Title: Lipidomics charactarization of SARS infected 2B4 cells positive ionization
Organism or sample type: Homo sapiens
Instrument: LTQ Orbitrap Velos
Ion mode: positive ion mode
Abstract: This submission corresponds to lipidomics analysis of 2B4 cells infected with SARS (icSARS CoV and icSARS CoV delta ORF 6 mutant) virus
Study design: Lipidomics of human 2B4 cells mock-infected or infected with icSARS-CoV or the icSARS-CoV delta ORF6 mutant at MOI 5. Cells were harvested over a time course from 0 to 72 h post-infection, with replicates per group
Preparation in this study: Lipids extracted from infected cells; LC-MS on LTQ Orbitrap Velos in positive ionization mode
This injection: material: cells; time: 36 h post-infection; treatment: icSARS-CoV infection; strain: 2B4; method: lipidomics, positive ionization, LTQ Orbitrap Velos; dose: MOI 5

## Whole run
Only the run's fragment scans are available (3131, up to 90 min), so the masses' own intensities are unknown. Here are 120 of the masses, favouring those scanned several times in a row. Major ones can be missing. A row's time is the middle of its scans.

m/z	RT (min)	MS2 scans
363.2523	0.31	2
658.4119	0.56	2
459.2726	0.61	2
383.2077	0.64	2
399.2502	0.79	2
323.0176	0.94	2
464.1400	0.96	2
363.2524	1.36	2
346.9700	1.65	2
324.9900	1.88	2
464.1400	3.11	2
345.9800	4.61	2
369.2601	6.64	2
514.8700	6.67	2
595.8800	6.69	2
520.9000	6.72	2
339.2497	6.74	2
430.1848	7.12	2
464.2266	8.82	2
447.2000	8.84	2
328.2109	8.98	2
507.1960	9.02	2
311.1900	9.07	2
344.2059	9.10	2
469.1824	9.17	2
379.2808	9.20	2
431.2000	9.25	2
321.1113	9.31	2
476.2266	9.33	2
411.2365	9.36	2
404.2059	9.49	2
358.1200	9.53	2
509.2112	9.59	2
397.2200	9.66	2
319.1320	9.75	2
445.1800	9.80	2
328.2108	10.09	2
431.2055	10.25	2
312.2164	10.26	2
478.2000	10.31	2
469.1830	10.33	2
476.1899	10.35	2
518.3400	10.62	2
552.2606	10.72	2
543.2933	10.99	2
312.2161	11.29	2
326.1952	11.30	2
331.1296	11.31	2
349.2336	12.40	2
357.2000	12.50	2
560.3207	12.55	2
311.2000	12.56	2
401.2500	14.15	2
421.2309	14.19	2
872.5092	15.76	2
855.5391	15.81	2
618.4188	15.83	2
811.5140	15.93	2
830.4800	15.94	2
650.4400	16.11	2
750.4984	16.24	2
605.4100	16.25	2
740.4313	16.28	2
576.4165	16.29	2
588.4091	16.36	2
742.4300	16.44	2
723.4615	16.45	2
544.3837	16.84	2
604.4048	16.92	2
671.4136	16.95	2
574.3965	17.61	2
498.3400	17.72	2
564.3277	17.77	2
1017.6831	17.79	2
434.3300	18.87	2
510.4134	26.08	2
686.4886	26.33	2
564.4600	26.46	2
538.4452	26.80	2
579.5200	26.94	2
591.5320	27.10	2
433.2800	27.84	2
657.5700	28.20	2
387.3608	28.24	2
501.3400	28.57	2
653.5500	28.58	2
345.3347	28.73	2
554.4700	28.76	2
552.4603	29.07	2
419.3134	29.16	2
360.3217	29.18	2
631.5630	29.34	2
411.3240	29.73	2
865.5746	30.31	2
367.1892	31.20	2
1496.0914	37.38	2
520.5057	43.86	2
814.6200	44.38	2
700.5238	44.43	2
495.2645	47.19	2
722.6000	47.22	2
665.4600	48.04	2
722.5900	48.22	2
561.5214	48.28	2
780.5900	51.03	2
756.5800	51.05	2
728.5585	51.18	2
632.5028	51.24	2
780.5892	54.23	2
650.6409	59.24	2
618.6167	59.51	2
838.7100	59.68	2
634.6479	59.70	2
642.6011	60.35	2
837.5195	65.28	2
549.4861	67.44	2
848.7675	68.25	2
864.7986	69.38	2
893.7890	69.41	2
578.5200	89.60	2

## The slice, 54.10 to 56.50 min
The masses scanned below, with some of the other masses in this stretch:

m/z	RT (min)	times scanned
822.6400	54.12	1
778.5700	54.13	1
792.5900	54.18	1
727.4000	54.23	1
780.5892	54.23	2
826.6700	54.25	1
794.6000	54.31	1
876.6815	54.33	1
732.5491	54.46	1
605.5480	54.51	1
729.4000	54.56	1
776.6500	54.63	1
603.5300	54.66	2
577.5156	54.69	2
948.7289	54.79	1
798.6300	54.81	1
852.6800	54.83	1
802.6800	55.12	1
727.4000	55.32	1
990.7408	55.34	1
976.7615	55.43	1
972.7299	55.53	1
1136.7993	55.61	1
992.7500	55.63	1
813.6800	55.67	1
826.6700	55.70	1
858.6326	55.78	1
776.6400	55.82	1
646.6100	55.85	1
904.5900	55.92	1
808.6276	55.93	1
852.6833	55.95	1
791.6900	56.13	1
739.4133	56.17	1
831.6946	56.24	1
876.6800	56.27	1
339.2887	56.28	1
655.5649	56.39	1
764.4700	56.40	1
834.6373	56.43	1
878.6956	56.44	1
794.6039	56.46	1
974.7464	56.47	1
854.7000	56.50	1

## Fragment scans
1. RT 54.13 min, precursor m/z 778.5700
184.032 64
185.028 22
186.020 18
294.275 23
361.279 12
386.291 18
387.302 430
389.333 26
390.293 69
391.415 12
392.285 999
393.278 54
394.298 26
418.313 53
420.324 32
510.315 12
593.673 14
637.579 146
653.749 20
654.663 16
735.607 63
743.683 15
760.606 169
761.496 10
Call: The ion is C45H81NO7P+. This scan alone may not settle the call. (p = 0.90).
Peak assignments:
393.278: C27H37O2+

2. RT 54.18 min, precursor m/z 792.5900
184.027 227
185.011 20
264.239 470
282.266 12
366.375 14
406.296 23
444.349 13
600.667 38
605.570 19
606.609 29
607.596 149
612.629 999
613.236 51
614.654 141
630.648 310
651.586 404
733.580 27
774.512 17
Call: Tentative composition C46H83NO7P+. This scan alone may not settle the call. Much of the strong signal is not assigned to this ion.

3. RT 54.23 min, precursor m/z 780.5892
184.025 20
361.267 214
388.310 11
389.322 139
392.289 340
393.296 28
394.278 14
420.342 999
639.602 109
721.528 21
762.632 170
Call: The ion is C45H83NO7P+. This scan alone may not settle the call.

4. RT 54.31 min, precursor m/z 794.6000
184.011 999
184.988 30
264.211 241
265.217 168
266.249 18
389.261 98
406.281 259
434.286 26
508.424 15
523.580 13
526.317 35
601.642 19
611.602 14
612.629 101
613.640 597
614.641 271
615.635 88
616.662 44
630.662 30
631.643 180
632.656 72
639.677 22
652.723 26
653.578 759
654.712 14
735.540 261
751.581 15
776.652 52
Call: The ion is C46H85NO7P+. This scan alone may not settle the call.

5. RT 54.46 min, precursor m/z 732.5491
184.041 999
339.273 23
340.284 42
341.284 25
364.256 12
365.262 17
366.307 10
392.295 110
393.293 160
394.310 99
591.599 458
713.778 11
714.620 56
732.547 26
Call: Tentative composition C40H79NO8P+. This scan alone may not settle the call. Much of the strong signal is not assigned to this ion.

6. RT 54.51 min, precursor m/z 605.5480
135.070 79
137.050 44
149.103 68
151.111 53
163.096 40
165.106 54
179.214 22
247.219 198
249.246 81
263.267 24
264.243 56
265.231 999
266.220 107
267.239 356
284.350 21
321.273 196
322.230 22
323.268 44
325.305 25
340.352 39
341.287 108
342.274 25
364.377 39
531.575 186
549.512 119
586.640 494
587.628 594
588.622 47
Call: Tentative composition C39H73O4+. This scan alone may not settle the call. Much of the strong signal is not assigned to this ion.

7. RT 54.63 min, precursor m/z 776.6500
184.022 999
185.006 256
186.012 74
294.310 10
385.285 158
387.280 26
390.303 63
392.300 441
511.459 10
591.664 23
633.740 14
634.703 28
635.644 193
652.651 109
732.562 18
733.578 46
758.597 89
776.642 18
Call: Tentative composition C44H91NO7P+. This scan alone may not settle the call. Much of the strong signal is not assigned to this ion.

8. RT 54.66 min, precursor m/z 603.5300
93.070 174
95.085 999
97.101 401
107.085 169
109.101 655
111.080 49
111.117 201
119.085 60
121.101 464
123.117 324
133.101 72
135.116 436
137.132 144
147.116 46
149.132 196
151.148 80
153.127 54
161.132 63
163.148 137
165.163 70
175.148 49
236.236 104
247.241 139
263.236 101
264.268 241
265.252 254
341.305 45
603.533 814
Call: C39H71O4+; most likely C39H72O5 as [M+H-H2O]+. No structure assigned. (p = 0.87). Class: Glycerolipids.
Peak assignments:
603.533: C39H71O4+ precursor
341.305: C21H41O3+
265.252: C18H33O+
263.236: C18H31O+
247.241: C18H31+
175.148: C13H19+
165.163: C12H21+
163.148: C12H19+
161.132: C12H17+
153.127: C10H17O+
151.148: C11H19+
149.132: C11H17+
147.116: C11H15+
137.132: C10H17+
135.116: C10H15+
133.101: C10H13+
123.117: C9H15+
121.101: C9H13+
119.085: C9H11+
111.117: C8H15+
111.080: C7H11O+
109.101: C8H13+
107.085: C8H11+
97.101: C7H13+
95.085: C7H11+
93.070: C7H9+

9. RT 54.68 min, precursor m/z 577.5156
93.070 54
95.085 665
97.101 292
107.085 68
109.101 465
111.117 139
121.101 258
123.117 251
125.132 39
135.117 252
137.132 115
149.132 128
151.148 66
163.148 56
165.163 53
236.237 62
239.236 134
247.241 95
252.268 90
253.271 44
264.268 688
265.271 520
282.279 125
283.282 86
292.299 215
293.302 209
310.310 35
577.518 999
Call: The ion is C37H69O4+. (p = 0.96).
Peak assignments:
577.518: C37H69O4+ precursor
247.241: C18H31+
239.236: C16H31O+
165.163: C12H21+
163.148: C12H19+
151.148: C11H19+
149.132: C11H17+
137.132: C10H17+
135.117: C10H15+
125.132: C9H17+
123.117: C9H15+
121.101: C9H13+
111.117: C8H15+
109.101: C8H13+
107.085: C8H11+
97.101: C7H13+
95.085: C7H11+
93.070: C7H9+

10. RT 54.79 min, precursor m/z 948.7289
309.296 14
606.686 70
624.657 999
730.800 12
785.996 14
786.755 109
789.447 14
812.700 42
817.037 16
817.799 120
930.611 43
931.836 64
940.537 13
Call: A weak lead: Hex2Cer 40:0;O2, C52H101NO13, [M+H]+. This scan alone may not settle the call. (p = 0.67).
Peak assignments:
812.700: C48H94NO8+ (loss of C4H8O5)
786.755: C48H100NO6+ (loss of C4H2O7)
624.657: C45H84+•

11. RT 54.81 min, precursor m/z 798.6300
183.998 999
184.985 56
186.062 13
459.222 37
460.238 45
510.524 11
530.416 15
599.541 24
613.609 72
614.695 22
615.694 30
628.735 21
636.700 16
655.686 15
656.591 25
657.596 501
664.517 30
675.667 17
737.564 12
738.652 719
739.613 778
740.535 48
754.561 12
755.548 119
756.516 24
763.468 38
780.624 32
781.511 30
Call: Tentative composition C46H89NO7P+. This scan alone may not settle the call. Much of the strong signal is not assigned to this ion.

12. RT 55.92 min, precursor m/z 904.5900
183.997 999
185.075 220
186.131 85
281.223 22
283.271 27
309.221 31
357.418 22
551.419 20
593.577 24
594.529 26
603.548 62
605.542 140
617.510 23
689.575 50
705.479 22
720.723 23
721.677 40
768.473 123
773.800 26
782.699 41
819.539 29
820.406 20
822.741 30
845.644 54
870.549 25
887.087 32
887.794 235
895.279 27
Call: Tentative composition C45H88NNaO13P+. This ion alone may not settle the call. (p = 0.81).
Peak assignments:
183.997: CH8NNaO6P+

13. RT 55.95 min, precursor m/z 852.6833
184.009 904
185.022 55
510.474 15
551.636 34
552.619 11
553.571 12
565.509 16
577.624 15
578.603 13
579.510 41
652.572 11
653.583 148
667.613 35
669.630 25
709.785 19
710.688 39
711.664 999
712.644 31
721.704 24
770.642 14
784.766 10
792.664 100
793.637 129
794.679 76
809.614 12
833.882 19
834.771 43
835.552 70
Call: Tentative composition C50H95NO7P+.
Peak assignments:
794.679: C48H93NO5P+ (loss of C2H2O2)
792.664: C48H91NO5P+ (loss of C2H4O2)
711.664: C48H87O3+ (loss of C2H8NO4P)
653.583: C44H77O3+
579.510: C33H72O5P+

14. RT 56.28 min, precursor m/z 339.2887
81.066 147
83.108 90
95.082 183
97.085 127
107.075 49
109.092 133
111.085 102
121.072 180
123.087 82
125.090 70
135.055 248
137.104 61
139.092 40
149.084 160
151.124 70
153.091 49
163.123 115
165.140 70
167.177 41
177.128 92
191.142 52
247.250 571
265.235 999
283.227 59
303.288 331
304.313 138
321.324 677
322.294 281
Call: The ion is C21H39O3+. This scan alone may not settle the call. Much of the strong signal is not assigned to this ion.

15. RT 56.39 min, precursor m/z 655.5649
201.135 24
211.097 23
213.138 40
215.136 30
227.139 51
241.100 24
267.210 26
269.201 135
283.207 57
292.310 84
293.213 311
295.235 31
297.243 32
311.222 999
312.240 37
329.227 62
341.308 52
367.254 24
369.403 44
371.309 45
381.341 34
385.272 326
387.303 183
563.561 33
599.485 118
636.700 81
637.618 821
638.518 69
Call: Tentative composition C43H75O4+. This scan alone may not settle the call.

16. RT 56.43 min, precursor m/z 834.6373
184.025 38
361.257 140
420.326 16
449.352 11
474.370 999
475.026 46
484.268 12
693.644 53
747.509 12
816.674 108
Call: Tentative composition C49H89NO7P+. This scan alone may not settle the call. (p = 0.85).
Peak assignments:
474.370: C26H53NO4P+

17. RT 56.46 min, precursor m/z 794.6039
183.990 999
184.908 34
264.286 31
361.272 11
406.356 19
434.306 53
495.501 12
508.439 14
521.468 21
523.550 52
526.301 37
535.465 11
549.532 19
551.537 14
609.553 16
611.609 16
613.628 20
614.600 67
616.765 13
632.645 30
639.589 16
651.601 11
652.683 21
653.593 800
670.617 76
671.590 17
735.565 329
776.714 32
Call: Tentative composition C46H85NO7P+.

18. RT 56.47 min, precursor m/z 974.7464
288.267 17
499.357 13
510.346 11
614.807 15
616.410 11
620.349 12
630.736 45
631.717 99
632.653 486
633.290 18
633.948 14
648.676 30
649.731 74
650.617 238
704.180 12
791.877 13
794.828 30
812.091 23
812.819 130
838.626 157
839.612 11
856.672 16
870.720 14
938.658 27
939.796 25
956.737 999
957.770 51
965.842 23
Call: Likely the lipid Hex2Cer 42:1;O2 (C54H103NO13, [M+H]+). (p = 0.75).
Peak assignments:
956.737: C54H102NO12+ (loss of H2O)
838.626: C44H88NO13+ (loss of C10H16)

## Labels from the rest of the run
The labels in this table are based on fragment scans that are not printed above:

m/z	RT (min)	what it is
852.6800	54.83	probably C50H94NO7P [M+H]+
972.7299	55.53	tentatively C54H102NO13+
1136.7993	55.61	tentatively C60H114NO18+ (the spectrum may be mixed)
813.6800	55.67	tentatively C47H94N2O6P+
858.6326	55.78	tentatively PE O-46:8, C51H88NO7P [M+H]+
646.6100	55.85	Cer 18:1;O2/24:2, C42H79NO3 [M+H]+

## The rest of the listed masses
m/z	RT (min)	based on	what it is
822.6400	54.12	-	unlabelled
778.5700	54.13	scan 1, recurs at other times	probably C45H81NO7P+ (perhaps background, or a peak's tail)
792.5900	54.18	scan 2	tentatively C46H83NO7P+ (the spectrum may be mixed)
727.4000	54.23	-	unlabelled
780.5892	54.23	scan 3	probably C45H83NO7P+
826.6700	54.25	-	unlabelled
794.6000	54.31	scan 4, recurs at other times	probably C46H85NO7P+ (perhaps background, or a peak's tail)
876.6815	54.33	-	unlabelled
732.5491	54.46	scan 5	tentatively C40H79NO8P+ (the spectrum may be mixed)
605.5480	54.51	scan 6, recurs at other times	tentatively C39H73O4+ (the spectrum may be mixed) (perhaps background, or a peak's tail)
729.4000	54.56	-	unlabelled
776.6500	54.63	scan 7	tentatively C44H91NO7P+ (the spectrum may be mixed)
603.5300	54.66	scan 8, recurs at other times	probably C39H72O5 [M+H-H2O]+ (perhaps background, or a peak's tail)
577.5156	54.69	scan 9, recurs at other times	C37H69O4+ (perhaps background, or a peak's tail)
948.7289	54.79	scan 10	tentatively Hex2Cer 40:0;O2, C52H101NO13 [M+H]+
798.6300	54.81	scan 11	tentatively C46H89NO7P+ (the spectrum may be mixed)
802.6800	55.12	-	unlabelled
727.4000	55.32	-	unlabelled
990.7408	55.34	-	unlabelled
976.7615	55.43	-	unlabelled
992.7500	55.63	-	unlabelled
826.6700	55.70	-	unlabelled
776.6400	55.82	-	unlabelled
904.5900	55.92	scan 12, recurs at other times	tentatively C45H88NNaO13P+ (perhaps background, or a peak's tail)
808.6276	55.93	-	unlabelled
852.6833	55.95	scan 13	tentatively C50H95NO7P+
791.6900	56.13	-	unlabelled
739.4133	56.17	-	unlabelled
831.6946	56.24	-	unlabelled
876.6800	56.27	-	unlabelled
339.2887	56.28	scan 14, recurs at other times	probably C21H39O3+ (the spectrum may be mixed) (perhaps background, or a peak's tail)
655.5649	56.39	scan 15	tentatively C43H75O4+
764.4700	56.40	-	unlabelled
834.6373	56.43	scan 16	tentatively C49H89NO7P+
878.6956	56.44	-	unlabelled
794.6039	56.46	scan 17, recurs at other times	tentatively C46H85NO7P+ (perhaps background, or a peak's tail)
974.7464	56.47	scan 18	likely Hex2Cer 42:1;O2, C54H103NO13 [M+H]+
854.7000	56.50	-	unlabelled